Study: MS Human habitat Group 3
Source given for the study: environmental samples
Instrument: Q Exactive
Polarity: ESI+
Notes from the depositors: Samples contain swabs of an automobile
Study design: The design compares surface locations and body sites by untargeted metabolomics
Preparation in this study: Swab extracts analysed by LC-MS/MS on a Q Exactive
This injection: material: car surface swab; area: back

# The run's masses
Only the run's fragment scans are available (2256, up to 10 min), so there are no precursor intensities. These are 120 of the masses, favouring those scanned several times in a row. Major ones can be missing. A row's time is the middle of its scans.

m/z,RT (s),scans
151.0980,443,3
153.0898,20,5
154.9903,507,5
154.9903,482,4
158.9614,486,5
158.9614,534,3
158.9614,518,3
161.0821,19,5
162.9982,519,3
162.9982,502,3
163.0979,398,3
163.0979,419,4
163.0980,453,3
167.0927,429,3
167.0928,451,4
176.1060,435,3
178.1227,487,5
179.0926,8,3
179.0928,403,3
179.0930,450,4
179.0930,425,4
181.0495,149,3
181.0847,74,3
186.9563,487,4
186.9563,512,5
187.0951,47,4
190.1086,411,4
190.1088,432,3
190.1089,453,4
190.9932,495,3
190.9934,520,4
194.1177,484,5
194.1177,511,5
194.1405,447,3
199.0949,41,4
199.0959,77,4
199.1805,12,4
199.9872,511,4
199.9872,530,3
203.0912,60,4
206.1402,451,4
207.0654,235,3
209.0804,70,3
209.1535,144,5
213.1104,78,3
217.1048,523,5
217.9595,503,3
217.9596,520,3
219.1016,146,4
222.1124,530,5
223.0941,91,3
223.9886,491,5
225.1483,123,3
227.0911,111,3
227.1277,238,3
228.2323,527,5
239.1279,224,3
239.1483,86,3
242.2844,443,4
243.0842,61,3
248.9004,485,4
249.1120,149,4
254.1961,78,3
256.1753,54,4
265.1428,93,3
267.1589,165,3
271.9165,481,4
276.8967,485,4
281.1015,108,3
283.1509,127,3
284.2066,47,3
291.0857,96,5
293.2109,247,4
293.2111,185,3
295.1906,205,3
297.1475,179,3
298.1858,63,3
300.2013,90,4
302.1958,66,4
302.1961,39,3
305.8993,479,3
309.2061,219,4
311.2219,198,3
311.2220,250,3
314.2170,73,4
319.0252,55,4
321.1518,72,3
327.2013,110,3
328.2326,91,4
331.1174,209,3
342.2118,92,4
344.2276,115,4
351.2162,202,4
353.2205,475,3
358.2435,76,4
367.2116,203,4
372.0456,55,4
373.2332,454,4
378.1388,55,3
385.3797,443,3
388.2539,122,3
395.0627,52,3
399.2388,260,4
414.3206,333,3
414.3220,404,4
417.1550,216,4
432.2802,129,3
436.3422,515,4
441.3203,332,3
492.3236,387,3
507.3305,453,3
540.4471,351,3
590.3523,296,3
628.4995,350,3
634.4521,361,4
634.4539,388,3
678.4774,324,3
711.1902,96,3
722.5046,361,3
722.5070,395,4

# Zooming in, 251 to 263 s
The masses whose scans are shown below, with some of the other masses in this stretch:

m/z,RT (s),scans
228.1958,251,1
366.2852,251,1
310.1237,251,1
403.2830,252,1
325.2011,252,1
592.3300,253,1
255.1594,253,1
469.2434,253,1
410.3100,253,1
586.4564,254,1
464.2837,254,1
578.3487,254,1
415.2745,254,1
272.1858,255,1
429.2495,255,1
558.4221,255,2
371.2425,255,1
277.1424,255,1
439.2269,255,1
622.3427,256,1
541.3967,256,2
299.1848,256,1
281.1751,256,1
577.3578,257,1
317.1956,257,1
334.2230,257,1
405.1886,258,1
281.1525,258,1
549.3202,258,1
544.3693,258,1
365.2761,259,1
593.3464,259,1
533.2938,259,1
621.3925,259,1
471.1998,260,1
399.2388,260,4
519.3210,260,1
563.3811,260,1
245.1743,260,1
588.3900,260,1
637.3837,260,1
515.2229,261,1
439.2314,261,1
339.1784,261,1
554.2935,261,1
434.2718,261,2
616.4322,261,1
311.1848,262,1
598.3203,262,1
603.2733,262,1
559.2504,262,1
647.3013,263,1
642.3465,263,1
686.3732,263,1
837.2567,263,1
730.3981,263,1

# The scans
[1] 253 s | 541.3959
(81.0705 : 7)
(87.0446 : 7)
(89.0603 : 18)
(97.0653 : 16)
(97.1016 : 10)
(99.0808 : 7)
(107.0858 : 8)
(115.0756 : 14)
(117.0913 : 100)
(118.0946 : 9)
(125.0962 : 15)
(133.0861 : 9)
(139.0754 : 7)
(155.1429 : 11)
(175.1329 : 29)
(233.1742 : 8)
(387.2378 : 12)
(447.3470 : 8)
[M+H]+ of C27H56O10; a weak lead is PPG (9), CC(O)COC(C)COC(C)COC(C)COC(C)COC(C)COC(C)COC(C)COC(C)CO or something close to it. (p = 0.67).
Chance of each structure for C27H56O10 [M+H]+:
- PPG (9), CC(O)COC(C)COC(C)COC(C)COC(C)COC(C)COC(C)COC(C)COC(C)CO: 0.33
- something else: 0.67
Annotated peaks:
- 233.1742: C12H25O4+
- 175.1329: C9H19O3+
- 155.1429: C10H19O+
- 139.0754: C8H11O2+
- 125.0962: C8H13O+
- 117.0913: C6H13O2+
- 115.0756: C6H11O2+
- 107.0858: C8H11+
- 99.0808: C6H11O+
- 97.1016: C7H13+
- 97.0653: C6H9O+
- 89.0603: C4H9O2+
- 87.0446: C4H7O2+
- 81.0705: C6H9+

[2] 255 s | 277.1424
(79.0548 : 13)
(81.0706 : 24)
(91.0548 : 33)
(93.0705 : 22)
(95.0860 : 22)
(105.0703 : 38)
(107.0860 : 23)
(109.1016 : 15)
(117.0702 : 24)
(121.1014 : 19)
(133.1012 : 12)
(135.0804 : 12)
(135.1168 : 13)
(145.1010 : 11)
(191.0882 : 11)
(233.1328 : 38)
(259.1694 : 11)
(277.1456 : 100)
Mass differences fit C5H8O4 to 145.1010. Fragments with one fitting formula: 145.1010 C11H13+, 135.1168 C10H15+, 121.1014 C9H13+, 117.0702 C9H9+, 109.1016 C8H13+, 107.0860 C8H11+, 105.0703 C8H9+, 95.0860 C7H11+, 93.0705 C7H9+, 91.0548 C7H7+, 81.0706 C6H9+, 79.0548 C6H7+. Often a marker: 91.0548 (benzyl or tropylium); isomers are possible. No formula scored well. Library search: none.

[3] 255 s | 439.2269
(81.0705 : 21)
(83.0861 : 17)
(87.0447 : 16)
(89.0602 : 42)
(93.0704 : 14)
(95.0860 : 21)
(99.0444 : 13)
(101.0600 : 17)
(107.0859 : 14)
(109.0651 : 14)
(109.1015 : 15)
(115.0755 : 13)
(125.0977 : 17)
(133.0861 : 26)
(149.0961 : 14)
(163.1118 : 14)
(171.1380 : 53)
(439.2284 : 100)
Fragments with one fitting formula: 163.1118 C11H15O+, 149.0961 C10H13O+, 115.0755 C6H11O2+, 109.1015 C8H13+, 109.0651 C7H9O+, 107.0859 C8H11+, 101.0600 C5H9O2+, 99.0444 C5H7O2+, 95.0860 C7H11+, 93.0704 C7H9+, 89.0602 C4H9O2+, 87.0447 C4H7O2+, 83.0861 C6H11+, 81.0705 C6H9+. Often a marker: 89.0602 (polyethylene glycol unit); isomers are possible. No formula scored well. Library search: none.

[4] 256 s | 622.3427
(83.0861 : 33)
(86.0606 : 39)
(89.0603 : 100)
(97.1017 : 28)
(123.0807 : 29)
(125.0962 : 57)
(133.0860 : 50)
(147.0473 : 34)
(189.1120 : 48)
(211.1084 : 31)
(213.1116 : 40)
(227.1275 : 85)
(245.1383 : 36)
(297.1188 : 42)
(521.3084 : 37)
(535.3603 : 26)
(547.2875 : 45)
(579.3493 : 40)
Fragments with one fitting formula: 125.0962 C8H13O+, 123.0807 C8H11O+, 97.1017 C7H13+, 89.0603 C4H9O2+, 86.0606 C4H8NO+, 83.0861 C6H11+. Often a marker: 89.0603 (polyethylene glycol unit); isomers are possible. No formula scored well. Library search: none.

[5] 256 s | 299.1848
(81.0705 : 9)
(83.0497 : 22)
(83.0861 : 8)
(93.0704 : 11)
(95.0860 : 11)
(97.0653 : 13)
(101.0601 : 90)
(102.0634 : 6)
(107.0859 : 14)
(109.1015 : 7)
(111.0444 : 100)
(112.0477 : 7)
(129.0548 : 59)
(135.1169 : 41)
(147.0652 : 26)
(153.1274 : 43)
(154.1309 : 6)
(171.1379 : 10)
Composition C16H27O5+; not identified further. (p = 1.00).
Annotated peaks:
- 171.1379: C10H19O2+ loss of C6H8O3
- 153.1274: C10H17O+ loss of C6H10O4
- 147.0652: C6H11O4+ loss of C10H16O
- 135.1169: C10H15+ loss of C6H12O5
- 129.0548: C6H9O3+ loss of C10H18O2
- 111.0444: C6H7O2+ loss of C10H20O3
- 109.1015: C8H13+ loss of C8H14O5
- 107.0859: C8H11+ loss of C8H16O5
- 101.0601: C5H9O2+ loss of C11H18O3
- 97.0653: C6H9O+
- 95.0860: C7H11+
- 93.0704: C7H9+
- 83.0861: C6H11+
- 83.0497: C5H7O+
- 81.0705: C6H9+

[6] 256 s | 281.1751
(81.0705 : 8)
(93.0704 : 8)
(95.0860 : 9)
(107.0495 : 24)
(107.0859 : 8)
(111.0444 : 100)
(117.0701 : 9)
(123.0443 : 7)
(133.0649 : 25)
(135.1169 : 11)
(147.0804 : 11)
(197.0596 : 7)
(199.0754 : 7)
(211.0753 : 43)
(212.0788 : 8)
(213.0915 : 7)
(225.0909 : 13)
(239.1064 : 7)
Ion C16H25O4+, likely [M+H]+ of C16H24O4; structure open. (p = 0.75).
Chance of each structure for C16H24O4 [M+H]+:
- CC1CCCC=CC2CC(O)CC2C(O)C=CC(=O)O1: 0.14
- 10-(4-hydroxyphenoxy)decanoic acid, O=C(O)CCCCCCCCCOc1ccc(O)cc1: 0.04
- something else: 0.82
Annotated peaks:
- 147.0804: C10H11O+ loss of C6H14O3
- 135.1169: C10H15+ loss of C6H10O4
- 133.0649: C9H9O+ loss of C7H16O3
- 123.0443: C7H7O2+ loss of C9H18O2
- 117.0701: C9H9+ loss of C7H16O4
- 111.0444: C6H7O2+ loss of C10H18O2
- 107.0859: C8H11+ loss of C8H14O4
- 107.0495: C7H7O+ loss of C9H18O3
- 95.0860: C7H11+ loss of C9H14O4
- 93.0704: C7H9+ loss of C9H16O4
- 81.0705: C6H9+

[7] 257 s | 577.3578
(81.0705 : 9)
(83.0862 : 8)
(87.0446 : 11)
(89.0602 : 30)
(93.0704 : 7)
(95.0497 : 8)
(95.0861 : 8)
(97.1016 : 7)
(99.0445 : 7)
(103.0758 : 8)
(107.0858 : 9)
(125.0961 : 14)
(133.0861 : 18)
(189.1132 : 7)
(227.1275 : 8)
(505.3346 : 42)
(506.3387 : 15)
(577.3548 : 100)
Fragments with one fitting formula: 125.0961 C8H13O+, 107.0858 C8H11+, 103.0758 C5H11O2+, 99.0445 C5H7O2+, 97.1016 C7H13+, 95.0861 C7H11+, 95.0497 C6H7O+, 93.0704 C7H9+, 89.0602 C4H9O2+, 87.0446 C4H7O2+, 83.0862 C6H11+, 81.0705 C6H9+. Often a marker: 89.0602 (polyethylene glycol unit); isomers are possible. No formula scored well. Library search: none.

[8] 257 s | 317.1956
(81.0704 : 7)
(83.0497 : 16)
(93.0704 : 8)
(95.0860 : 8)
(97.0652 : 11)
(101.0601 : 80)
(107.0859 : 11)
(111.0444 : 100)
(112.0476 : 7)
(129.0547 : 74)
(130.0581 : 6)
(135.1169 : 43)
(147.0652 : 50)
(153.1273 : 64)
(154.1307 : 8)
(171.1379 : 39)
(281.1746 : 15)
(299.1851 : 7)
Ion C16H29O6+, likely [M+H]+ of C16H28O6; structure open. (p = 0.97).
Annotated peaks:
- 299.1851: C16H27O5+ loss of H2O
- 281.1746: C16H25O4+ loss of 2 H2O
- 171.1379: C10H19O2+ loss of C6H10O4
- 153.1273: C10H17O+ loss of C6H12O5
- 147.0652: C6H11O4+ loss of C10H18O2
- 135.1169: C10H15+ loss of C6H14O6
- 129.0547: C6H9O3+ loss of C10H20O3
- 111.0444: C6H7O2+
- 107.0859: C8H11+
- 101.0601: C5H9O2+
- 97.0652: C6H9O+
- 95.0860: C7H11+
- 93.0704: C7H9+
- 83.0497: C5H7O+
- 81.0704: C6H9+

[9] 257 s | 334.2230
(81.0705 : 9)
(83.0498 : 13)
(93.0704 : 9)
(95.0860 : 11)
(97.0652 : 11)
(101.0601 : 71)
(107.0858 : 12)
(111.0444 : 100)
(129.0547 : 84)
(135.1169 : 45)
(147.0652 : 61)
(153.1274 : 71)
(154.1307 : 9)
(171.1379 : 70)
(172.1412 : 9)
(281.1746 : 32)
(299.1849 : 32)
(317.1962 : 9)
Elutes with scan 8, and together they fit one molecule, C16H28O6, as [M+H]+ there and [M+NH4]+ here. So this ion is probably C16H32NO6+.
Chance of each structure for C16H28O6 [M+NH4]+:
- O=C(O)CCCCCCCCCOC(=O)CCCCC(=O)O (in silico): 0.17
- something else: 0.83
Annotated peaks:
- 317.1962: C16H29O6+ loss of NH3
- 299.1849: C16H27O5+ loss of H2O + NH3
- 281.1746: C16H25O4+ loss of 2 H2O + NH3
- 171.1379: C10H19O2+ loss of C6H13NO4
- 153.1274: C10H17O+ loss of C6H15NO5
- 147.0652: C6H11O4+ loss of C10H21NO2
- 135.1169: C10H15+
- 129.0547: C6H9O3+
- 111.0444: C6H7O2+
- 107.0858: C8H11+
- 101.0601: C5H9O2+
- 97.0652: C6H9O+
- 95.0860: C7H11+
- 93.0704: C7H9+
- 83.0498: C5H7O+
- 81.0705: C6H9+

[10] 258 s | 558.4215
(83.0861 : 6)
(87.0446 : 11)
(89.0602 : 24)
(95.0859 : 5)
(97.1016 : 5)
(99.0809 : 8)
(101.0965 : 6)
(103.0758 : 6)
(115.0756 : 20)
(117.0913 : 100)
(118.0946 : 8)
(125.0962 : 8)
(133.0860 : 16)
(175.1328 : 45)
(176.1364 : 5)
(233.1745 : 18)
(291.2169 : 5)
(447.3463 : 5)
Appears at about the same time as scan 1, and the two masses fit one molecule, C27H56O10, as [M+H]+ there and [M+NH4]+ here. [M+NH4]+ of C27H56O10; a weak lead is PPG (9), CC(O)COC(C)COC(C)COC(C)COC(C)COC(C)COC(C)COC(C)COC(C)CO or something close to it. (p = 0.59).
Chance of each structure for C27H56O10 [M+NH4]+:
- PPG (9), CC(O)COC(C)COC(C)COC(C)COC(C)COC(C)COC(C)COC(C)COC(C)CO: 0.35
- something else: 0.65
Annotated peaks:
- 291.2169: C15H31O5+
- 233.1745: C12H25O4+
- 175.1328: C9H19O3+
- 125.0962: C8H13O+
- 117.0913: C6H13O2+
- 115.0756: C6H11O2+
- 103.0758: C5H11O2+
- 101.0965: C6H13O+
- 99.0809: C6H11O+
- 97.1016: C7H13+
- 95.0859: C7H11+
- 89.0602: C4H9O2+
- 87.0446: C4H7O2+
- 83.0861: C6H11+

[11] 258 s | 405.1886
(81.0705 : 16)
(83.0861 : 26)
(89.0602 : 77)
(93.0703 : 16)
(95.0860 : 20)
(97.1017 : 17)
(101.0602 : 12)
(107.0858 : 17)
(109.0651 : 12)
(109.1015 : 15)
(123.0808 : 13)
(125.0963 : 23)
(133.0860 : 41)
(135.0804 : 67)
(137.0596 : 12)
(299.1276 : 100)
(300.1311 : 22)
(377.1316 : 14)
Tentative composition C20H30NaO7+. (p = 0.74).
Annotated peaks:
- 299.1276: C18H19O4+
- 137.0596: C8H9O2+
- 125.0963: C8H13O+
- 123.0808: C8H11O+
- 109.1015: C8H13+
- 109.0651: C7H9O+
- 107.0858: C8H11+
- 101.0602: C5H9O2+
- 97.1017: C7H13+
- 95.0860: C7H11+
- 93.0703: C7H9+
- 89.0602: C4H9O2+
- 83.0861: C6H11+
- 81.0705: C6H9+

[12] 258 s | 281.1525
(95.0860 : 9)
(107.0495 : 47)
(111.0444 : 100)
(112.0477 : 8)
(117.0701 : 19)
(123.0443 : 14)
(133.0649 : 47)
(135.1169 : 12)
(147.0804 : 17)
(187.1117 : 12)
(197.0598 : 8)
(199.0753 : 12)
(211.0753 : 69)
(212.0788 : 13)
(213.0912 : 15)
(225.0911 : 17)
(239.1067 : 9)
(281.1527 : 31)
Ion C19H21O2+, likely [M+H]+ of C19H20O2; structure open. (p = 0.77).
Chance of each structure for C19H20O2 [M+H]+:
- Oc1ccc2cc1Oc1ccc(cc1)CCCC=CCC2: 0.48
- something else: 0.52
Annotated peaks:
- 281.1527: C19H21O2+ (precursor)
- 239.1067: C16H15O2+ loss of C3H6
- 225.0911: C15H13O2+ loss of C4H8
- 213.0912: C14H13O2+ loss of C5H8
- 211.0753: C14H11O2+ loss of C5H10
- 199.0753: C13H11O2+ loss of C6H10
- 197.0598: C13H9O2+ loss of C6H12
- 187.1117: C13H15O+ loss of C6H6O
- 147.0804: C10H11O+ loss of C9H10O
- 135.1169: C10H15+ loss of C9H6O2
- 133.0649: C9H9O+ loss of C10H12O
- 123.0443: C7H7O2+ loss of C12H14
- 117.0701: C9H9+ loss of C10H12O2
- 111.0444: C6H7O2+ loss of C13H14
- 107.0495: C7H7O+ loss of C12H14O
- 95.0860: C7H11+ loss of C12H10O2

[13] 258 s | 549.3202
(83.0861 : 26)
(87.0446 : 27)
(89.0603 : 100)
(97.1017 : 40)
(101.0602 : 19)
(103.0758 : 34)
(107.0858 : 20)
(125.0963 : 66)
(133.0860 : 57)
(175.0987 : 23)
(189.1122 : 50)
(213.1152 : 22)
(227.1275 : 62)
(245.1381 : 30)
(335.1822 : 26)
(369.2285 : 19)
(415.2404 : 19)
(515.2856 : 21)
Fragments with one fitting formula: 125.0963 C8H13O+, 107.0858 C8H11+, 103.0758 C5H11O2+, 101.0602 C5H9O2+, 97.1017 C7H13+, 89.0603 C4H9O2+, 87.0446 C4H7O2+, 83.0861 C6H11+. Often a marker: 89.0603 (polyethylene glycol unit); isomers are possible. Ranked ion formulas (unconfirmed): C26H49N2O8S+ 0.31. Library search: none.

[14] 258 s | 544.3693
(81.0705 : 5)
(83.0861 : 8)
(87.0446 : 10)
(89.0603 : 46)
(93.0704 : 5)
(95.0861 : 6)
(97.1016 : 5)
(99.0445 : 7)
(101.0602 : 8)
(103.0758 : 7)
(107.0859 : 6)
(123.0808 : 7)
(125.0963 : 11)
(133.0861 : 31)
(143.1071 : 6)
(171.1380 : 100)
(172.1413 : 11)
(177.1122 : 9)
Tentative composition C25H54NO11+. (p = 0.60).
Chance of each structure for C25H50O11 [M+NH4]+:
- CCCCCCCC(=O)OCCOCCOCCOCC(O)COCCOCCOCCOCCO (in silico): 0.07
- CCCCCCCC(=O)OCCOCC(O)COCCOCCOCCOCCOCCOCCO (in silico): 0.03
- something else: 0.90
Annotated peaks:
- 171.1380: C10H19O2+
- 143.1071: C8H15O2+
- 125.0963: C8H13O+
- 123.0808: C8H11O+
- 107.0859: C8H11+
- 103.0758: C5H11O2+
- 101.0602: C5H9O2+
- 99.0445: C5H7O2+
- 97.1016: C7H13+
- 95.0861: C7H11+
- 93.0704: C7H9+
- 89.0603: C4H9O2+
- 87.0446: C4H7O2+
- 83.0861: C6H11+
- 81.0705: C6H9+

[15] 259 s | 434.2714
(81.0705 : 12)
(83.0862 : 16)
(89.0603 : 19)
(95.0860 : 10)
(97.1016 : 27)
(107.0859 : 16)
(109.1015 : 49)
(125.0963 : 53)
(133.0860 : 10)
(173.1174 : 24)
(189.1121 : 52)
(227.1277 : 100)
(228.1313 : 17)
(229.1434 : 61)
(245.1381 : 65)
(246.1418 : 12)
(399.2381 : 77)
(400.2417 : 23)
Fragments with one fitting formula: 173.1174 C9H17O3+, 125.0963 C8H13O+, 109.1015 C8H13+, 107.0859 C8H11+, 97.1016 C7H13+, 95.0860 C7H11+, 89.0603 C4H9O2+, 83.0862 C6H11+, 81.0705 C6H9+. Often a marker: 89.0603 (polyethylene glycol unit); isomers are possible. No formula scored well. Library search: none.

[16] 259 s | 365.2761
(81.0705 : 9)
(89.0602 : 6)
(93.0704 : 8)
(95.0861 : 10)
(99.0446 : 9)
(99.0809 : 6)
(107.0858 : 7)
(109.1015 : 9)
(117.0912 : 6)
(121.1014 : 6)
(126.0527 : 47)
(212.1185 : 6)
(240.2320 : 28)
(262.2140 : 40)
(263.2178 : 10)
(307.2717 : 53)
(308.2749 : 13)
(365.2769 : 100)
[M+Na]+ of C19H38N2O3; probably Lauramidopropyl betaine, CCCCCCCCCCCC(=O)NCCC[N+](C)(C)CC(=O)[O-] or a near isomer. (p = 0.81).
Annotated peaks:
- 365.2769: C19H38N2NaO3+ (precursor)
- 307.2717: C17H36N2NaO+ loss of C2H2O2
- 262.2140: C15H29NNaO+ loss of C4H9NO2
- 240.2320: C15H30NO+ loss of C4H8NNaO2
- 126.0527: C4H9NNaO2+
- 121.1014: C9H13+
- 117.0912: C6H13O2+
- 109.1015: C8H13+
- 107.0858: C8H11+
- 99.0809: C6H11O+
- 99.0446: C5H7O2+
- 95.0861: C7H11+
- 93.0704: C7H9+
- 81.0705: C6H9+

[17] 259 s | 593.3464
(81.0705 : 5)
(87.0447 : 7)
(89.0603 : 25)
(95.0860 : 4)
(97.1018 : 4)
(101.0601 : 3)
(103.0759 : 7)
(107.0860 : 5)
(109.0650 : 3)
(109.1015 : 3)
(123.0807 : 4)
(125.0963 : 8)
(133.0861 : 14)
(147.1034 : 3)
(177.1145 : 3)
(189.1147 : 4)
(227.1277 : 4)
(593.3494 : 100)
Fragments with one fitting formula: 125.0963 C8H13O+, 123.0807 C8H11O+, 109.1015 C8H13+, 109.0650 C7H9O+, 107.0860 C8H11+, 103.0759 C5H11O2+, 101.0601 C5H9O2+, 97.1018 C7H13+, 95.0860 C7H11+, 89.0603 C4H9O2+, 87.0447 C4H7O2+, 81.0705 C6H9+. Often a marker: 89.0603 (polyethylene glycol unit); isomers are possible. No formula scored well. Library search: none.

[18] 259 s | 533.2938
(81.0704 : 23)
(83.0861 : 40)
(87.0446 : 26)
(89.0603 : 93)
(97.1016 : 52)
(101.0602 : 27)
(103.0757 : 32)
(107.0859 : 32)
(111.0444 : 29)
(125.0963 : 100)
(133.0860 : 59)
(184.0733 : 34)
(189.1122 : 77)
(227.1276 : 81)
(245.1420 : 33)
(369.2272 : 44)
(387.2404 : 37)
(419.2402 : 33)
Fragments with one fitting formula: 125.0963 C8H13O+, 111.0444 C6H7O2+, 107.0859 C8H11+, 103.0757 C5H11O2+, 101.0602 C5H9O2+, 97.1016 C7H13+, 89.0603 C4H9O2+, 87.0446 C4H7O2+, 83.0861 C6H11+, 81.0704 C6H9+. Often a marker: 89.0603 (polyethylene glycol unit); isomers are possible. No formula scored well. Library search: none.

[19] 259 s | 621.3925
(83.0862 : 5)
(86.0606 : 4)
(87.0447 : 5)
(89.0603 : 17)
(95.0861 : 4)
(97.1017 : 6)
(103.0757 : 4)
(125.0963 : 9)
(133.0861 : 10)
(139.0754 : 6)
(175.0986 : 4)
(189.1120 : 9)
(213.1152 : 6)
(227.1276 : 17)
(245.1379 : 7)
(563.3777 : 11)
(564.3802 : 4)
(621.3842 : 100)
Fragments with one fitting formula: 125.0963 C8H13O+, 103.0757 C5H11O2+, 97.1017 C7H13+, 95.0861 C7H11+, 89.0603 C4H9O2+, 87.0447 C4H7O2+, 86.0606 C4H8NO+, 83.0862 C6H11+. Often a marker: 89.0603 (polyethylene glycol unit); isomers are possible. No formula scored well. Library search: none.

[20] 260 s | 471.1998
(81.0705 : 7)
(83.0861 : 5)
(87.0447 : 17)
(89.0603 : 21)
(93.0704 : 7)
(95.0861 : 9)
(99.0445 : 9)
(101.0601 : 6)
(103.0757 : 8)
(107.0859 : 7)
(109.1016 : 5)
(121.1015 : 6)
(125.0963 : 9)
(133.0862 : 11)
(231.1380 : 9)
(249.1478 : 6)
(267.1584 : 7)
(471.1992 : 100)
Fragments with one fitting formula: 125.0963 C8H13O+, 121.1015 C9H13+, 109.1016 C8H13+, 107.0859 C8H11+, 103.0757 C5H11O2+, 101.0601 C5H9O2+, 99.0445 C5H7O2+, 95.0861 C7H11+, 93.0704 C7H9+, 89.0603 C4H9O2+, 87.0447 C4H7O2+, 83.0861 C6H11+, 81.0705 C6H9+. Often a marker: 89.0603 (polyethylene glycol unit); isomers are possible. Ranked ion formulas (unconfirmed): C26H31O8+ 0.27. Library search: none.

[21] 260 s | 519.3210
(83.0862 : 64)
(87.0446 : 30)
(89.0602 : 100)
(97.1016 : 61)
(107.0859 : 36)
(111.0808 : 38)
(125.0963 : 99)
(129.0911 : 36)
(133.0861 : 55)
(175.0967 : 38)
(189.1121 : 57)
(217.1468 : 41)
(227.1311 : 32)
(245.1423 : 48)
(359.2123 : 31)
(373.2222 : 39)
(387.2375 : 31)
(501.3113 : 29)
Mass differences fit H2O to 501.3113. Fragments with one fitting formula: 129.0911 C7H13O2+, 125.0963 C8H13O+, 111.0808 C7H11O+, 107.0859 C8H11+, 97.1016 C7H13+, 89.0602 C4H9O2+, 87.0446 C4H7O2+, 83.0862 C6H11+. Often a marker: 89.0602 (polyethylene glycol unit); isomers are possible. No formula scored well. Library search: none.

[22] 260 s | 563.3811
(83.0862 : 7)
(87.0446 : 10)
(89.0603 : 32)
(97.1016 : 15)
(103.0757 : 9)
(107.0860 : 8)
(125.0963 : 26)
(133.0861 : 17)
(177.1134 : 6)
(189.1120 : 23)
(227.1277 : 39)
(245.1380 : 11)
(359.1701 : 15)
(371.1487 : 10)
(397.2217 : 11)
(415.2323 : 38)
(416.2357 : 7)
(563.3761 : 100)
Fragments with one fitting formula: 125.0963 C8H13O+, 107.0860 C8H11+, 103.0757 C5H11O2+, 97.1016 C7H13+, 89.0603 C4H9O2+, 87.0446 C4H7O2+, 83.0862 C6H11+. Often a marker: 89.0603 (polyethylene glycol unit); isomers are possible. No formula scored well. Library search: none.

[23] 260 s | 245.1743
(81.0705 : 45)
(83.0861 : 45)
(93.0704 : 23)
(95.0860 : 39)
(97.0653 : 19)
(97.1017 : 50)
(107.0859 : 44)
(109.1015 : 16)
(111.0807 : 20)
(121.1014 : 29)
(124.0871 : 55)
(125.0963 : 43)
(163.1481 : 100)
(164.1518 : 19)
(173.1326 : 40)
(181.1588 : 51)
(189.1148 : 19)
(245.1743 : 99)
[M+H]+ of C13H24O4; a weak lead is Brassylic acid, O=C(O)CCCCCCCCCCCC(=O)O or something close to it. (p = 0.51). Likely class: Fatty Acyls.
Annotated peaks:
- 245.1743: C13H25O4+ (precursor)
- 181.1588: C12H21O+ loss of CH2O2 + H2O
- 173.1326: C13H17+
- 163.1481: C12H19+
- 125.0963: C8H13O+ loss of C5H12O3
- 121.1014: C9H13+
- 111.0807: C7H11O+ loss of C6H14O3
- 109.1015: C8H13+ loss of C5H12O4
- 107.0859: C8H11+
- 97.1017: C7H13+ loss of C6H12O4
- 97.0653: C6H9O+ loss of C7H16O3
- 95.0860: C7H11+ loss of C6H14O4
- 93.0704: C7H9+
- 83.0861: C6H11+ loss of C7H14O4
- 81.0705: C6H9+ loss of C7H16O4

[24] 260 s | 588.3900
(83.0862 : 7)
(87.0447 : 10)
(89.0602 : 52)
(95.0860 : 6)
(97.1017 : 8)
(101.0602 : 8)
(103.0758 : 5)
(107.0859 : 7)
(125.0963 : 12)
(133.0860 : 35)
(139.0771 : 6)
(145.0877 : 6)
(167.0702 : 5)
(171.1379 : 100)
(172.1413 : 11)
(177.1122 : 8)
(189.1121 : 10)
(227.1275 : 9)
Ranked ion formulas (unconfirmed): C34H54NO7+ 0.73. Assuming C34H54NO7+: fragments: 227.1275 C12H19O4+, 189.1121 C9H17O4+, 171.1379 C10H19O2+, 167.0702 C9H11O3+, 125.0963 C8H13O+, 107.0859 C8H11+, 103.0758 C5H11O2+, 101.0602 C5H9O2+, 97.1017 C7H13+, 95.0860 C7H11+, 87.0447 C4H7O2+, 83.0862 C6H11+. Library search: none.

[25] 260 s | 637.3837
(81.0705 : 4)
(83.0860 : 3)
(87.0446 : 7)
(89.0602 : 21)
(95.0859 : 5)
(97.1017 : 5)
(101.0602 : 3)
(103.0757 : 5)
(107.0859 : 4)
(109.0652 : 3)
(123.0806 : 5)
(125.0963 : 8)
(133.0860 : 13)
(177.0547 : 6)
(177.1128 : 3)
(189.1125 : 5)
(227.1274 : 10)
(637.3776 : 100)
Fragments with one fitting formula: 125.0963 C8H13O+, 123.0806 C8H11O+, 109.0652 C7H9O+, 107.0859 C8H11+, 103.0757 C5H11O2+, 101.0602 C5H9O2+, 97.1017 C7H13+, 95.0859 C7H11+, 89.0602 C4H9O2+, 87.0446 C4H7O2+, 83.0860 C6H11+, 81.0705 C6H9+. Often a marker: 89.0602 (polyethylene glycol unit); isomers are possible. No formula scored well. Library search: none.

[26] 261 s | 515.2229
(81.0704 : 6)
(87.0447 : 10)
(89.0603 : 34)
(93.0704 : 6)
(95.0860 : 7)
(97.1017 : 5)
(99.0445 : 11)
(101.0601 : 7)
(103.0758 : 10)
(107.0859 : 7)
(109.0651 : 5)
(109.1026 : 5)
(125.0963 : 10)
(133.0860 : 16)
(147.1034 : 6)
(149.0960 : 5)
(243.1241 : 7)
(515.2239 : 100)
Ranked ion formulas (unconfirmed): C23H35N2O11+ 0.59. Assuming C23H35N2O11+: assigned product ions: 243.1241 C12H19O5+, 149.0960 C10H13O+, 125.0963 C8H13O+, 109.0651 C7H9O+, 107.0859 C8H11+, 103.0758 C5H11O2+, 101.0601 C5H9O2+, 99.0445 C5H7O2+, 97.1017 C7H13+, 95.0860 C7H11+, 93.0704 C7H9+, 89.0603 C4H9O2+, 87.0447 C4H7O2+, 81.0704 C6H9+. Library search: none.

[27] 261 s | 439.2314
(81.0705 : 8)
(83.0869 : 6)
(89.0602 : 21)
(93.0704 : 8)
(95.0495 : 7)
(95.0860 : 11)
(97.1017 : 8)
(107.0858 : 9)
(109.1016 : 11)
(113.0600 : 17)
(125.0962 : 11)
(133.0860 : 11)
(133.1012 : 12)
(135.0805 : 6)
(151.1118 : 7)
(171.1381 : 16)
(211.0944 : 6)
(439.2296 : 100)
Tentative composition C21H36NaO8+. Another ion of the same compound would help confirm this. (p = 0.60).
Annotated peaks:
- 439.2296: C21H36NaO8+ (precursor)
- 211.0944: C9H16NaO4+
- 171.1381: C10H19O2+
- 151.1118: C10H15O+
- 125.0962: C8H13O+
- 113.0600: C6H9O2+
- 109.1016: C8H13+
- 107.0858: C8H11+
- 97.1017: C7H13+
- 95.0860: C7H11+
- 95.0495: C6H7O+
- 93.0704: C7H9+
- 89.0602: C4H9O2+
- 81.0705: C6H9+

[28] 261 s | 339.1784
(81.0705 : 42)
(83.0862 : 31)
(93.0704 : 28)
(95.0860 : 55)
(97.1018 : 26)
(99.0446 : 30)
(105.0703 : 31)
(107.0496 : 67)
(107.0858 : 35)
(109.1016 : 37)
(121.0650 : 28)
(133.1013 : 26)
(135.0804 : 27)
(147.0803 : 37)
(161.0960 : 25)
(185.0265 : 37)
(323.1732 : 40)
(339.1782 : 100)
Appears at about the same time as scan 8, and together they fit one molecule, C16H28O6, as [M+H]+ there and [M+Na]+ here. That would make the ion C16H28NaO6+.
Annotated peaks:
- 339.1782: C16H28NaO6+ (precursor)
- 161.0960: C11H13O+
- 147.0803: C10H11O+
- 121.0650: C8H9O+
- 109.1016: C8H13+
- 107.0858: C8H11+
- 107.0496: C7H7O+
- 105.0703: C8H9+
- 99.0446: C5H7O2+
- 97.1018: C7H13+
- 95.0860: C7H11+
- 93.0704: C7H9+
- 83.0862: C6H11+
- 81.0705: C6H9+

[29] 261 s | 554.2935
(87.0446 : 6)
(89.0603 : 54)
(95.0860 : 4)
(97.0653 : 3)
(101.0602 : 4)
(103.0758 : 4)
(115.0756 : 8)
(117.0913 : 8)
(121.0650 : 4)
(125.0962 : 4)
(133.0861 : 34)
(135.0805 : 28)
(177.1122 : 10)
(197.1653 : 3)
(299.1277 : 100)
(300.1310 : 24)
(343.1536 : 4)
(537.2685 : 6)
Fragments with one fitting formula: 117.0913 C6H13O2+, 115.0756 C6H11O2+, 89.0603 C4H9O2+, 87.0446 C4H7O2+. Often a marker: 89.0603 (polyethylene glycol unit); isomers are possible. No formula scored well. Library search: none.

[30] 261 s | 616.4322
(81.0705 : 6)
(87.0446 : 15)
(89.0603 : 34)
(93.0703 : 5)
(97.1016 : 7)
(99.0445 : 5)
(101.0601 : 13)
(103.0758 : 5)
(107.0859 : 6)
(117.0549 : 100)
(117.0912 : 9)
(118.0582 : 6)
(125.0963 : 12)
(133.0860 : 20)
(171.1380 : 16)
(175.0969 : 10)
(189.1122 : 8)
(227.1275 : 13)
Fragments with one fitting formula: 171.1380 C10H19O2+, 125.0963 C8H13O+, 117.0912 C6H13O2+, 117.0549 C5H9O3+, 107.0859 C8H11+, 103.0758 C5H11O2+, 101.0601 C5H9O2+, 97.1016 C7H13+, 89.0603 C4H9O2+, 87.0446 C4H7O2+, 81.0705 C6H9+. Often a marker: 89.0603 (polyethylene glycol unit); isomers are possible. Ranked ion formulas (unconfirmed): C33H63NO7P+ 0.30. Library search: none.

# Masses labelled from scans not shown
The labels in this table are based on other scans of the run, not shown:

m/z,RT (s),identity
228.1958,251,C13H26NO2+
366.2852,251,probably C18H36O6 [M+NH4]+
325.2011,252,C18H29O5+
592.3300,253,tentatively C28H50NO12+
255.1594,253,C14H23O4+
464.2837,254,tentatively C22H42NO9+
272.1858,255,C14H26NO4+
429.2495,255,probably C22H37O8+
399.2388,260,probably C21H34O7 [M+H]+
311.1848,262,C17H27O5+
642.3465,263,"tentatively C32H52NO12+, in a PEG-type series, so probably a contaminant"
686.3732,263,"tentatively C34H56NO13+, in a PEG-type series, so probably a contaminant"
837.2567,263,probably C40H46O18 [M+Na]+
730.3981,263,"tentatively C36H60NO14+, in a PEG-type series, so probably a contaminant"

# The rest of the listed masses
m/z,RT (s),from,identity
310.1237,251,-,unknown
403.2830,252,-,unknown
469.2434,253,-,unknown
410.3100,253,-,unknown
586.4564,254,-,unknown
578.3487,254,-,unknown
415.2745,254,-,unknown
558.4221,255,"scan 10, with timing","probably [M+NH4]+ of the molecule that gives 541.3967 (tentatively PPG (9) or an isomer), usually a lab contaminant"
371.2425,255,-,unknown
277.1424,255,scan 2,unknown
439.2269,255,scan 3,unknown
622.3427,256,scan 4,unknown
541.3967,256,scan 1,"tentatively PPG (9) or an isomer, C27H56O10 [M+H]+, usually a lab contaminant"
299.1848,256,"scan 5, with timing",probably [M+H-H2O]+ of the molecule that gives 317.1956 (C16H28O6)
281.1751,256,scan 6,probably C16H24O4 [M+H]+
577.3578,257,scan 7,unknown
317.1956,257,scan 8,probably C16H28O6 [M+H]+
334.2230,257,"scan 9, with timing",probably [M+NH4]+ of the molecule that gives 317.1956 (C16H28O6)
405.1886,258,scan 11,tentatively C20H30NaO7+
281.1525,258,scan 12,probably C19H20O2 [M+H]+
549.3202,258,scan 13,unknown
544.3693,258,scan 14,tentatively C25H54NO11+
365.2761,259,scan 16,"likely Lauramidopropyl betaine or an isomer, C19H38N2O3 [M+Na]+, usually a lab contaminant"
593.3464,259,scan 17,unknown
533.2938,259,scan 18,unknown
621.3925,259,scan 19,unknown
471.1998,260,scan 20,unknown
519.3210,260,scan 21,unknown
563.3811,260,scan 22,unknown
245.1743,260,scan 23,"tentatively Brassylic acid or an isomer, C13H24O4 [M+H]+, usually a lab contaminant"
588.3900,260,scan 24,unknown
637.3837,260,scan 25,unknown
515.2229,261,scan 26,unknown
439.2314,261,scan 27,tentatively C21H36NaO8+
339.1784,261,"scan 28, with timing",probably [M+Na]+ of the molecule that gives 317.1956 (C16H28O6)
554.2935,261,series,"likely an ethoxylated polymer, one of a series with steps of C2H4O"
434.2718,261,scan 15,unknown
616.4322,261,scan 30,unknown
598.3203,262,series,"likely an ethoxylated polymer, one of a series with steps of C2H4O"
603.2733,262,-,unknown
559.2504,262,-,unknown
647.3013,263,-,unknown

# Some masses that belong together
- At 256 s, 2 masses probably come from one molecule, tentatively PPG (9) or an isomer (C27H56O10), usually a lab contaminant: 541.3967 [M+H]+ and 558.4221 [M+NH4]+.
- At 257 s, 4 masses probably come from one molecule, C16H28O6: 317.1956 [M+H]+, 339.1784 [M+Na]+, 334.2230 [M+NH4]+ and 299.1848 [M+H-H2O]+.